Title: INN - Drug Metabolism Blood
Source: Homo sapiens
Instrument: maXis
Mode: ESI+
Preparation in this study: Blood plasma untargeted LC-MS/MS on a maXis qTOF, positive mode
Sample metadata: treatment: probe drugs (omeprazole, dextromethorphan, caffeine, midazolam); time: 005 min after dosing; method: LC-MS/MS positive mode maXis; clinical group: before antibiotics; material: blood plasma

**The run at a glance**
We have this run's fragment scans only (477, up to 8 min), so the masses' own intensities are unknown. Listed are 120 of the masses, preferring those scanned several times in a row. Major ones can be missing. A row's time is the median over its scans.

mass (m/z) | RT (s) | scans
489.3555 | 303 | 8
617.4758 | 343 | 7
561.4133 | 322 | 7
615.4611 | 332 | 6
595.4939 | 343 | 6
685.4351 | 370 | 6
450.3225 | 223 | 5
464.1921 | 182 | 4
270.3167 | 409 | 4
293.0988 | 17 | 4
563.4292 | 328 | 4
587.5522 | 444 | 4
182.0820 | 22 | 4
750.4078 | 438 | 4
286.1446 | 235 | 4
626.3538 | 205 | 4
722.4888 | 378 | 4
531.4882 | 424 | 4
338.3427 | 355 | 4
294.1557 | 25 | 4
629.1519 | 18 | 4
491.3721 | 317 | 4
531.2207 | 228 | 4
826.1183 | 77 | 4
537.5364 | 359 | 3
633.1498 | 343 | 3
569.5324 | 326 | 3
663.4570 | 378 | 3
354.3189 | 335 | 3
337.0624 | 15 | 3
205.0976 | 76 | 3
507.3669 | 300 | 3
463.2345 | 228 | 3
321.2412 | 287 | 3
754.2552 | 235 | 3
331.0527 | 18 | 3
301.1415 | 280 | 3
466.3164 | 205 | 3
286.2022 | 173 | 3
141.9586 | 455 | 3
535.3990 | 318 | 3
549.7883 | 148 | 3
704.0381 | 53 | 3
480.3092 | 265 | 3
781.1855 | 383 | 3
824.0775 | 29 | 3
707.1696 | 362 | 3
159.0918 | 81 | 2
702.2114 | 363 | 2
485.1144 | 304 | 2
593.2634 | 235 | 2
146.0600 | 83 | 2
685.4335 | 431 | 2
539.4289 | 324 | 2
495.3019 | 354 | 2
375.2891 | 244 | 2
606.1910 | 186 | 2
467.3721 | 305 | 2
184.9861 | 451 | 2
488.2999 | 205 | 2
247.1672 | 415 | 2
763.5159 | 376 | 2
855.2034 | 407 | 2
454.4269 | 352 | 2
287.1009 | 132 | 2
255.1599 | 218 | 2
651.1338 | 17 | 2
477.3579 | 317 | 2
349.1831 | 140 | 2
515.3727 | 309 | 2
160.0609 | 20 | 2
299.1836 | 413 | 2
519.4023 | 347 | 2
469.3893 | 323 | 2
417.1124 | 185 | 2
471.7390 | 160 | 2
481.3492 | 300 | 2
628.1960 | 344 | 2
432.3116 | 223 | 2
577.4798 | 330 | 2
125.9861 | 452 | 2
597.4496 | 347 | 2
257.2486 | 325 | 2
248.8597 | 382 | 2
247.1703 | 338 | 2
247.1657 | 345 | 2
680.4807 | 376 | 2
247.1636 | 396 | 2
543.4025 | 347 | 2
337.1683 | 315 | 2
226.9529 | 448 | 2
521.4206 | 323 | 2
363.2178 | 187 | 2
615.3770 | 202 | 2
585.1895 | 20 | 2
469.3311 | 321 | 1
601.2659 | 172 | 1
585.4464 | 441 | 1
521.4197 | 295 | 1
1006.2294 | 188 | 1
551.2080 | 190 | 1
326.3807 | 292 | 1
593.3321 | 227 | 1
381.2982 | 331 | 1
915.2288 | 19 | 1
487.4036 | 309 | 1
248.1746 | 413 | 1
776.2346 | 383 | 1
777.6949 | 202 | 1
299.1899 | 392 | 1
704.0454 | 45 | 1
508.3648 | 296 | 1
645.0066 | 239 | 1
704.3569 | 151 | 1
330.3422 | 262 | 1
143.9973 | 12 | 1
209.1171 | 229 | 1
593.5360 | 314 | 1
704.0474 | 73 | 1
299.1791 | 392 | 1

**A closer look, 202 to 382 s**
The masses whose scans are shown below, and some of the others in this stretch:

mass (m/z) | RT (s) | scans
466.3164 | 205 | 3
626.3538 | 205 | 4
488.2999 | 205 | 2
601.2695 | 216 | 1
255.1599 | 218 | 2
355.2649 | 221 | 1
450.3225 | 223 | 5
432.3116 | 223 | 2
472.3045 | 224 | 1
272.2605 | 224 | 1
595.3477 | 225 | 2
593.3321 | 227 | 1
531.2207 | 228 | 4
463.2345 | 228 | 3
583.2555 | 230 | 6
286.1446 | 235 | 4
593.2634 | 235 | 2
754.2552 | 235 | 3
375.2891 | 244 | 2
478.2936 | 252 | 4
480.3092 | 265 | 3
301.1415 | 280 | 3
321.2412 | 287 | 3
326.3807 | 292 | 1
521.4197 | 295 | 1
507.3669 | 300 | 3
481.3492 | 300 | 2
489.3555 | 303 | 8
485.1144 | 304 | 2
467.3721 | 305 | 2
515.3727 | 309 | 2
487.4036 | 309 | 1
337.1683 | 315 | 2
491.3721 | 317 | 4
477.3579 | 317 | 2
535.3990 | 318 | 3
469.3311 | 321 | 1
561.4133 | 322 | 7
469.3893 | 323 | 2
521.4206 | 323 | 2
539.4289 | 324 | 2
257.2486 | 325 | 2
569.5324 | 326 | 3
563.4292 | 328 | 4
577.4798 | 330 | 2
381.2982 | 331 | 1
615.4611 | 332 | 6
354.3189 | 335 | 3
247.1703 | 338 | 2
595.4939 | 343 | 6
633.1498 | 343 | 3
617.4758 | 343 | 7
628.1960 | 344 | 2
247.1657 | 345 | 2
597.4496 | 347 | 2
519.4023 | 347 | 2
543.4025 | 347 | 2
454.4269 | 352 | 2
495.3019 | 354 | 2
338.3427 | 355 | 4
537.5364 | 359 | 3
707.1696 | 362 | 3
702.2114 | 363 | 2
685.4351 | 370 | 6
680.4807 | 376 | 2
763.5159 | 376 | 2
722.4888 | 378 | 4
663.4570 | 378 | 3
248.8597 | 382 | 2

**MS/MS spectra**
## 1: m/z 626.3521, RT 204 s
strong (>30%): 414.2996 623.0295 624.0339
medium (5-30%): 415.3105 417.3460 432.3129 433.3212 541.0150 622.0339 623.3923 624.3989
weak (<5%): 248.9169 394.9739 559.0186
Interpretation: Likely formula C32H51NO11 ([M+H]+, ion C32H52NO11+). Some main peaks are unassigned, so the spectrum may be mixed.

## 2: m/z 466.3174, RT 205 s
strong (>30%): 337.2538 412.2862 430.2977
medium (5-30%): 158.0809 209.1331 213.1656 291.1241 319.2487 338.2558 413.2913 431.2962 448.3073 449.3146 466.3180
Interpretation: [M+H]+ of C26H43NO6. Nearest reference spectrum glycocholic acid, CC(CCC(=O)NCC(=O)O)C1CCC2C3C(O)CC4CC(O)CCC4(C)C3CC(O)C12C; the fit is partial, so an isomer is as likely. Compound class: Lipids and lipid-like molecules > Steroids and steroid derivatives.
Fragment ions: 158.0809: C7H12NO3+ | 209.1331: C16H17+ | 213.1656: C16H21+ | 337.2538: C24H33O+ | 412.2862: C26H38NO3+ | 430.2977: C26H40NO4+ | 448.3073: C26H42NO5+ | 466.3180: C26H44NO6+ (precursor)

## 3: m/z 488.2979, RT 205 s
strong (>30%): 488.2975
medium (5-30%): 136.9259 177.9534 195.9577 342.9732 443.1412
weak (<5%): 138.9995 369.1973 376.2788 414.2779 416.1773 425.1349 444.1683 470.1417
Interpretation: Comes out with scan 2, and the two masses fit one molecule, C26H43NO6, as [M+H]+ there and [M+Na]+ here. So this ion is probably C26H43NNaO6+.

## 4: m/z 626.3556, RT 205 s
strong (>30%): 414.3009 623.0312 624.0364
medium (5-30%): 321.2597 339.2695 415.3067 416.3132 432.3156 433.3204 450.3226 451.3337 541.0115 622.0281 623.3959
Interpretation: Likely formula C32H51NO11 ([M+H]+, ion C32H52NO11+). Some main peaks are unassigned, so the spectrum may be mixed.

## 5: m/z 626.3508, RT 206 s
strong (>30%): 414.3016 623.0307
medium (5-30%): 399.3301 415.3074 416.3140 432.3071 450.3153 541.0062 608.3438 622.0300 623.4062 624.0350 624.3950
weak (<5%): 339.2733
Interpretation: Likely formula C32H51NO11 ([M+H]+, ion C32H52NO11+). Some main peaks are unassigned, so the spectrum may be mixed.

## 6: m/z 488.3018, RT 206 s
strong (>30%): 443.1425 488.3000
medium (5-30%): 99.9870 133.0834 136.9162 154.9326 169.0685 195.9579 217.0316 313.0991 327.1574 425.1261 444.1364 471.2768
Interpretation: Elutes with scan 2, and the two masses fit one molecule, C26H43NO6, as [M+H]+ there and [M+Na]+ here. So this ion is probably C26H43NNaO6+.

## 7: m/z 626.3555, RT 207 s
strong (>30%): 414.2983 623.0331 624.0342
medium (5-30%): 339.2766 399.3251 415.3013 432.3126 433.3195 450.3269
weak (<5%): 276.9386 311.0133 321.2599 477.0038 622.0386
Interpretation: Likely formula C32H51NO11 ([M+H]+, ion C32H52NO11+). Some main peaks are unassigned, so the spectrum may be mixed.

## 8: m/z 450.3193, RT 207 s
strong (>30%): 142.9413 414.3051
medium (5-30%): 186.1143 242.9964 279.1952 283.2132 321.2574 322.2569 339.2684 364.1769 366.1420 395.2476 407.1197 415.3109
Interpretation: Likely formula C26H43NO5 ([M+H]+, ion C26H44NO5+). Likely class: Steroids and steroid derivatives.
Fragment ions: 186.1143: C9H16NO3+ | 279.1952: C17H27O3+ | 321.2574: C24H33+ | 322.2569: C16H36NO5+ | 339.2684: C24H35O+ | 414.3051: C26H40NO3+

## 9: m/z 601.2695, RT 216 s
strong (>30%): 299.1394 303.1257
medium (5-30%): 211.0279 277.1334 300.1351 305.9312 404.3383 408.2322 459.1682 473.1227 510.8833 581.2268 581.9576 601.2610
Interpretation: Tentative composition C33H37N4O7+. A better scan would help confirm this.
Fragment ions: 277.1334: C18H17N2O+ | 299.1394: C17H19N2O3+ | 601.2610: C33H37N4O7+ (precursor)

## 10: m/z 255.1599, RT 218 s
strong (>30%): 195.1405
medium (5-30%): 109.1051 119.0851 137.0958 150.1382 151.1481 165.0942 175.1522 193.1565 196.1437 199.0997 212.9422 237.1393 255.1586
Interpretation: Tentative composition C12H24NaO4+. A better scan would help confirm this. Some main peaks are unassigned, so the spectrum may be mixed.

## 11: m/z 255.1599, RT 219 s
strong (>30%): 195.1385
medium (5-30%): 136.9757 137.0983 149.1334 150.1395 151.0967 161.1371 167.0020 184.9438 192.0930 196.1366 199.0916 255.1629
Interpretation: Tentative composition C12H24NaO4+. A better scan would help confirm this.
Fragment ions: 149.1334: C11H17+ | 151.0967: C6H15O4+ | 195.1385: C12H19O2+

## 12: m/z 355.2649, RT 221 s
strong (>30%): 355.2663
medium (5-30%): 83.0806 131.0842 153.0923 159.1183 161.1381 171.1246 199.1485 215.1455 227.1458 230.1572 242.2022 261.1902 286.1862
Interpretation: Tentative composition C24H35O2+. A better scan would help confirm this.

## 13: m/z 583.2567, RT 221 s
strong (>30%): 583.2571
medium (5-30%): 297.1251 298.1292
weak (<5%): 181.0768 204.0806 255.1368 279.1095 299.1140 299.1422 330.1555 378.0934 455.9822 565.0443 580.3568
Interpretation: Tentative composition C33H35N4O6+.
Fragment ions: 181.0768: C12H9N2+ | 204.0806: C15H10N+ | 279.1095: C12H15N4O4+ | 299.1140: C15H15N4O3+ | 378.0934: C21H16NO6+ | 583.2571: C33H35N4O6+ (precursor)

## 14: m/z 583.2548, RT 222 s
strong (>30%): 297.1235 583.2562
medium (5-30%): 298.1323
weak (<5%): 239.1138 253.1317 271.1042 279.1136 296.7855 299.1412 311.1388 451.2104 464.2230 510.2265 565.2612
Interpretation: Likely formula C33H34N4O6 ([M+H]+, ion C33H35N4O6+).
Ranked candidates for C33H34N4O6 [M+H]+: C=CC1=C(C)C(=O)NC1=Cc1[nH]c(Cc2[nH]c3c(c2CCC(=O)O)C(C)C2=C(C=C)C(=O)NC2=C3)c(CCC(=O)O)c1C, p=15% | something else, p=85%
Fragment ions: 239.1138: C10H15N4O3+ | 271.1042: C10H15N4O5+ | 297.1235: C17H17N2O3+ | 298.1323: C20H16N3+ | 311.1388: C18H19N2O3+ | 510.2265: C32H32NO5+ | 583.2562: C33H35N4O6+ (precursor)

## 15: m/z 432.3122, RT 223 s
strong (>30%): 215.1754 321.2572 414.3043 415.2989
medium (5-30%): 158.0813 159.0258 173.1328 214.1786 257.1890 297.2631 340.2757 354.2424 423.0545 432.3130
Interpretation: This mass peaks at the same time as that of scan 8, and together they fit one molecule, C26H43NO5, as [M+H]+ there and [M+H-H2O]+ here. Glycoursodeoxycholic acid, CC(CCC(=O)NCC(=O)O)C1CCC2C3C(O)CC4CC(O)CCC4(C)C3CCC12C or a close isomer (C26H43NO5, [M+H-H2O]+). Likely class: Steroids and steroid derivatives.
Fragment ions: 158.0813: C7H12NO3+ | 173.1328: C13H17+ | 214.1786: C12H24NO2+ | 257.1890: C18H25O+ | 321.2572: C24H33+ | 354.2424: C23H32NO2+ | 414.3043: C26H40NO3+ | 432.3130: C26H42NO4+ (precursor)

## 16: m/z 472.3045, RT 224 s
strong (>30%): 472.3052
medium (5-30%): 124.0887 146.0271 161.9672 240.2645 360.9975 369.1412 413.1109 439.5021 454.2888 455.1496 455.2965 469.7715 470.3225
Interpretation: This mass peaks at the same time as that of scan 8, and the two masses fit one molecule, C26H43NO5, as [M+H]+ there and [M+Na]+ here. So this ion is probably C26H43NNaO5+.

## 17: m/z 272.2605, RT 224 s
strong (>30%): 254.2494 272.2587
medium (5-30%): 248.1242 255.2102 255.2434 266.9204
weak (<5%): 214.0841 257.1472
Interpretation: Tentative composition C16H34NO2+.
Ranked candidates for C16H33NO2 [M+H]+: 3-dehydrohexadecasphinganine, CCCCCCCCCCCCCC(=O)C(N)CO, p=9% | something else, p=91%
Fragment ions: 254.2494: C16H32NO+ | 272.2587: C16H34NO2+ (precursor)

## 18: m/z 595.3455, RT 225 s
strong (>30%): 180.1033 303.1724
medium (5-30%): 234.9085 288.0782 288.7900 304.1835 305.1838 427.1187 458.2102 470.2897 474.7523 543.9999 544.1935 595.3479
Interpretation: Tentative composition C33H45N4O6+. What was isolated is the M+2 isotope of that ion.

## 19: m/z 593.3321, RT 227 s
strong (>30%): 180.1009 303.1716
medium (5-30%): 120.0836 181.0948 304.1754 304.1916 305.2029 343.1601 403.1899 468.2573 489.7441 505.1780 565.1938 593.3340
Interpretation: Likely formula C33H44N4O6 ([M+H]+, ion C33H45N4O6+). Likely class: Tetrapyrroles and derivatives.
Ranked candidates for C33H44N4O6 [M+H]+: Urobilinogen, CCC1=C(C)C(Cc2[nH]c(Cc3[nH]c(CC4NC(=O)C(C)=C4CC)c(C)c3CCC(=O)O)c(CCC(=O)O)c2C)NC1=O, p=47% | CCC1=C(C)C(Cc2[nH]c(Cc3[nH]c(CC4NC(=O)C(CC)=C4C)c(C)c3CCC(=O)O)c(CCC(=O)O)c2C)NC1=O, p=7% | something else, p=46%
Fragment ions: 180.1009: C10H14NO2+ | 304.1916: C18H26NO3+ | 305.2029: C21H25N2+ | 343.1601: C14H23N4O6+ | 468.2573: C31H34NO3+ | 593.3340: C33H45N4O6+ (precursor)

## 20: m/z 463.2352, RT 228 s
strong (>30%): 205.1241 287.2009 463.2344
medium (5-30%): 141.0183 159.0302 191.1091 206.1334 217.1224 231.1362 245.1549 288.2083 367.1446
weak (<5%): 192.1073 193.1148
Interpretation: The ion is C25H35O8+.
Fragment ions: 141.0183: C6H5O4+ | 159.0302: C6H7O5+ | 205.1241: C13H17O2+ | 217.1224: C14H17O2+ | 231.1362: C15H19O2+ | 245.1549: C16H21O2+ | 287.2009: C19H27O2+ | 463.2344: C25H35O8+ (precursor)

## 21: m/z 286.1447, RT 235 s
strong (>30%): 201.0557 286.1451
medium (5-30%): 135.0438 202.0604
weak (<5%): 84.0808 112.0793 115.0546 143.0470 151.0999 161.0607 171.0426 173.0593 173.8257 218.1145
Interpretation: [M+H]+ of Piperine (C17H19NO3); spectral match. O=C(C=CC=Cc1ccc2c(c1)OCO2)N1CCCCC1 Regioisomers cannot be ruled out by MS2. Belongs to Alkaloids and derivatives.
Fragment ions: 84.0808: C5H10N+ tetrahydropyridinium (piperidine type) | 115.0546: C9H7+ | 135.0438: C8H7O2+ | 171.0426: C11H7O2+ | 173.0593: C11H9O2+ from *C=CC=Cc1ccc2c(c1)OCO2 | 201.0557: C12H9O3+ from *C(=O)C=CC=Cc1ccc2c(c1)OCO2 | 286.1451: C17H20NO3+ (precursor)

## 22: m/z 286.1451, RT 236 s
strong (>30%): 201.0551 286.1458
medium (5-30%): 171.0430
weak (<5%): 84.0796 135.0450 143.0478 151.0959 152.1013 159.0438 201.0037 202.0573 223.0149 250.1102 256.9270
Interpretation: The ion is C17H20NO3+. Likely class: Benzodioxoles.
Fragment ions: 84.0796: C5H10N+ | 135.0450: C8H7O2+ | 143.0478: C10H7O+ | 171.0430: C11H7O2+ | 201.0551: C12H9O3+ | 286.1458: C17H20NO3+ (precursor)

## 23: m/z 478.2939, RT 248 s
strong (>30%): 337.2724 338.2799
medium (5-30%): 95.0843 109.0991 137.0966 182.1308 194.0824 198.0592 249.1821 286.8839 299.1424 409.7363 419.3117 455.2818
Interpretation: [M+H]+ of LPE 18:2, C23H44NO7P (rule-based lipid annotation).
Fragment ions: 95.0843: C7H11+ | 137.0966: C9H13O+ | 194.0824: C10H12NO3+ | 249.1821: C16H25O2+ | 337.2724: C21H37O3+ | 338.2799: C17H41NO3P+

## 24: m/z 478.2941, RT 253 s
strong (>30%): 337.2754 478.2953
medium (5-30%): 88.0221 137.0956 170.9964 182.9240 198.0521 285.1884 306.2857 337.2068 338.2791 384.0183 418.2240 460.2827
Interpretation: Lipid: LPE 18:2 (C23H44NO7P, [M+H]+).
Fragment ions: 137.0956: C9H13O+ | 198.0521: C5H13NO5P+ | 337.2754: C21H37O3+ | 460.2827: C23H43NO6P+ | 478.2953: C23H45NO7P+ (precursor)

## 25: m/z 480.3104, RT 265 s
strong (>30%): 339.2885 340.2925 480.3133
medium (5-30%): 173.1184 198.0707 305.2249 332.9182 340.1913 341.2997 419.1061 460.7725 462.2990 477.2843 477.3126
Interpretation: [M+H]+ of LPE 18:1, C23H46NO7P (rule-based lipid annotation).
Fragment ions: 173.1184: C9H17O3+ | 305.2249: C16H34O3P+ | 339.2885: C21H39O3+ | 340.1913: C14H31NO6P+ | 462.2990: C23H45NO6P+ | 480.3133: C23H47NO7P+ (precursor)

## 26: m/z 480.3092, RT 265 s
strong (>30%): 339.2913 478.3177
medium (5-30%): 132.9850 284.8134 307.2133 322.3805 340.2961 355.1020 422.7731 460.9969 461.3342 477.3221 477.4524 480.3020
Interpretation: Level 3: LPE 18:1 | C23H46NO7P | [M+H]+. The chain is known only by its carbons and double bonds.
Fragment ions: 339.2913: C21H39O3+

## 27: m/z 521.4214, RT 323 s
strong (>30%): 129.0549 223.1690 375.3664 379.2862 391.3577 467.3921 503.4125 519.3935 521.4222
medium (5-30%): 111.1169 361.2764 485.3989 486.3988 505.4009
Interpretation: Tentative composition C32H57O5+.
Fragment ions: 111.1169: C8H15+ | 129.0549: C6H9O3+ | 223.1690: C14H23O2+ | 361.2764: C23H37O3+ | 375.3664: C26H47O+ | 379.2862: C23H39O4+ | 391.3577: C26H47O2+ | 467.3921: C32H51O2+ | 485.3989: C32H53O3+ | 503.4125: C32H55O4+ | 521.4222: C32H57O5+ (precursor)

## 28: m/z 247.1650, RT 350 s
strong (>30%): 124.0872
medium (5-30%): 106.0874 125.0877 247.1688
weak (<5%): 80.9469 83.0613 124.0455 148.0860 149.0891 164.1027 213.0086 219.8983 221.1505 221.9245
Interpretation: The ion is C12H19N6+.
Fragment ions: 124.0872: C6H10N3+ | 221.1505: C10H17N6+ | 247.1688: C12H19N6+ (precursor)

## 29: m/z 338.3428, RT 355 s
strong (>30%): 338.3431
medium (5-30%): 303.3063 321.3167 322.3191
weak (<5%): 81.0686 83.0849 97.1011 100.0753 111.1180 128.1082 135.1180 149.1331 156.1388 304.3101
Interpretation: Lipid FA 22:1 amide (C22H43NO, [M+H]+); chains and positions are not fixed.
Fragment ions: 81.0686: C6H9+ | 83.0849: C6H11+ | 97.1011: C7H13+ | 100.0753: C5H10NO+ | 111.1180: C8H15+ | 128.1082: C7H14NO+ | 135.1180: C10H15+ | 149.1331: C11H17+ | 156.1388: C9H18NO+ | 303.3063: C22H39+ | 321.3167: C22H41O+ | 338.3431: C22H44NO+ (precursor)

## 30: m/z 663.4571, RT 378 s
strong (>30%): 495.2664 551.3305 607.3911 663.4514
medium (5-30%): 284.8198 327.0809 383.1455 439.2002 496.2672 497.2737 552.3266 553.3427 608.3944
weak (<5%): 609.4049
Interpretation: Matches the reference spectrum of Tris(2,4-di-tert-butylphenyl)phosphate. Formula C42H63O4P, ion [M+H]+, structure CC(C)(C)c1ccc(OP(=O)(Oc2ccc(C(C)(C)C)cc2C(C)(C)C)Oc2ccc(C(C)(C)C)cc2C(C)(C)C)c(C(C)(C)C)c1. (Organic phosphoric acids and derivatives).
Fragment ions: 439.2002: C26H32O4P+ | 495.2664: C30H40O4P+ | 551.3305: C34H48O4P+ | 607.3911: C38H56O4P+ | 663.4514: C42H64O4P+ (precursor)

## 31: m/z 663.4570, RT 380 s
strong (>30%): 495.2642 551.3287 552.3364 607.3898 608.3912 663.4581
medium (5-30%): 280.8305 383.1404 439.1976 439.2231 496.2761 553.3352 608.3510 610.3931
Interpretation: Tentative: Tris(2,4-di-tert-butylphenyl)phosphate (C42H63O4P, [M+H]+), c1cc(C(C)(C)C)cc(C(C)(C)C)c1OP(=O)(Oc1ccc(C(C)(C)C)cc1C(C)(C)C)Oc1ccc(C(C)(C)C)cc1C(C)(C)C, or a close isomer. (Organic acids and derivatives / Organic phosphoric acids and derivatives).
Fragment ions: 383.1404: C22H24O4P+ | 495.2642: C30H40O4P+ | 551.3287: C34H48O4P+ | 607.3898: C38H56O4P+ | 663.4581: C42H64O4P+ (precursor)

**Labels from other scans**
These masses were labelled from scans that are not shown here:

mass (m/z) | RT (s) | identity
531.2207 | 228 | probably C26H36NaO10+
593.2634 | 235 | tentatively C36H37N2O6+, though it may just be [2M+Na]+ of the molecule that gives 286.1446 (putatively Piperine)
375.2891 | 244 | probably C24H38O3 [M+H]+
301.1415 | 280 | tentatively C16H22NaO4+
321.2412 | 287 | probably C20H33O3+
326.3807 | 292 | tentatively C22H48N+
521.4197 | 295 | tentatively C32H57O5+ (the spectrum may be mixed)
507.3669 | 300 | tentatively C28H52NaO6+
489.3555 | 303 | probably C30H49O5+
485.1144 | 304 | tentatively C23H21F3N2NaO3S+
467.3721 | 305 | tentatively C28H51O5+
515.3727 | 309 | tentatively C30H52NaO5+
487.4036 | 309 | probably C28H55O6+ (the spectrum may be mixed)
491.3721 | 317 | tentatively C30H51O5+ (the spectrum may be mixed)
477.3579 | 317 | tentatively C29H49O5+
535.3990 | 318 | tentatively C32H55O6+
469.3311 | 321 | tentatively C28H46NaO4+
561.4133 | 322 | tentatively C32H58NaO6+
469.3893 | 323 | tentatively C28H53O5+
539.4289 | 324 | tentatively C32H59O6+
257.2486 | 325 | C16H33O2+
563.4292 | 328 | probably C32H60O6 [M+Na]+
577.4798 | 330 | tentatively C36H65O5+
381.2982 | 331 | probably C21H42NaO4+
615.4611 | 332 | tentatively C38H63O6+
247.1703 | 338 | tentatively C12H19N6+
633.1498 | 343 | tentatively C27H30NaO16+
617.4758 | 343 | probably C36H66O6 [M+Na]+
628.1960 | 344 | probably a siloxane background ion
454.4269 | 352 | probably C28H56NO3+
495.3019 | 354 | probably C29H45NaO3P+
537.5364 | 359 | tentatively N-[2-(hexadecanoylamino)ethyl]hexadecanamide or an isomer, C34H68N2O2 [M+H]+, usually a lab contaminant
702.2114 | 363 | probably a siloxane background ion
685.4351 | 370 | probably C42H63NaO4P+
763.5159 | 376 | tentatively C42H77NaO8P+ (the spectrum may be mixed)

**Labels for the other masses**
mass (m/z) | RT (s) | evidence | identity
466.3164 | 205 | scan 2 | tentatively glycocholic acid or an isomer, C26H43NO6 [M+H]+
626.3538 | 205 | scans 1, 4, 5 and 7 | probably C32H51NO11 [M+H]+ (the spectrum may be mixed)
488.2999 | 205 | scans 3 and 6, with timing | probably [M+Na]+ of the molecule that gives 466.3164 (tentatively glycocholic acid or an isomer)
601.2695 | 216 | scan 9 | tentatively C33H37N4O7+
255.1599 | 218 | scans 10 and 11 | tentatively C12H24NaO4+ (the spectrum may be mixed)
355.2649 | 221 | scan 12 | tentatively C24H35O2+
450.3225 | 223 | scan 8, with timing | probably [M+H]+ of the molecule that gives 432.3116 (Glycoursodeoxycholic acid or an isomer)
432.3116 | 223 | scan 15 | Glycoursodeoxycholic acid or an isomer, C26H43NO5 [M+H-H2O]+
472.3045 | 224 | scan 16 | probably C26H43NNaO5+
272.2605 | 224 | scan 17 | tentatively C16H34NO2+
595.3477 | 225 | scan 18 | perhaps an isotope peak of C33H45N4O6+
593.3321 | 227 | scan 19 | probably C33H44N4O6 [M+H]+
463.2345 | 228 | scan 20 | C25H35O8+
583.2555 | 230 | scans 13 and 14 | probably C33H34N4O6 [M+H]+
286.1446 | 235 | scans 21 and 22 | putatively Piperine, C17H19NO3 [M+H]+
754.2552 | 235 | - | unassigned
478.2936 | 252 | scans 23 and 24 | LPE 18:2, C23H44NO7P [M+H]+
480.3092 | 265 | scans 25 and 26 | LPE 18:1, C23H46NO7P [M+H]+
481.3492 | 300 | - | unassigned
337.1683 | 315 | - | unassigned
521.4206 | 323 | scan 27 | tentatively C32H57O5+
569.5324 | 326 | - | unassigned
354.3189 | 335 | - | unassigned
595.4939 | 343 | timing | probably [M+H]+ of the molecule that gives 617.4758 (C36H66O6)
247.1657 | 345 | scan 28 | C12H19N6+
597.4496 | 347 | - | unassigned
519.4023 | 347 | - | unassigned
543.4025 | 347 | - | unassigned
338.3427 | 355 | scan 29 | FA 22:1 amide, C22H43NO [M+H]+, usually a lab contaminant
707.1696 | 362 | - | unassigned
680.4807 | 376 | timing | probably [M+NH4]+ of the molecule that gives 663.4570 (putatively Tris(2,4-di-tert-butylphenyl)phosphate), usually a lab contaminant
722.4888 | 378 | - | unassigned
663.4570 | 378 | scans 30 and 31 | putatively Tris(2,4-di-tert-butylphenyl)phosphate, C42H63O4P [M+H]+, usually a lab contaminant
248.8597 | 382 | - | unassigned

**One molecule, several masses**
- At 205 s, 2 masses probably come from one molecule, tentatively glycocholic acid or an isomer (C26H43NO6): 466.3164 [M+H]+ and 488.2999 [M+Na]+.
- At 223 s, 2 masses probably come from one molecule, Glycoursodeoxycholic acid or an isomer (C26H43NO5): 432.3116 [M+H-H2O]+ and 450.3225 [M+H]+.
- At 343 s, 2 masses probably come from one molecule, C36H66O6: 617.4758 [M+Na]+ and 595.4939 [M+H]+.
- At 378 s, 2 masses probably come from one molecule, putatively Tris(2,4-di-tert-butylphenyl)phosphate (C42H63O4P), usually a lab contaminant: 663.4570 [M+H]+ and 680.4807 [M+NH4]+.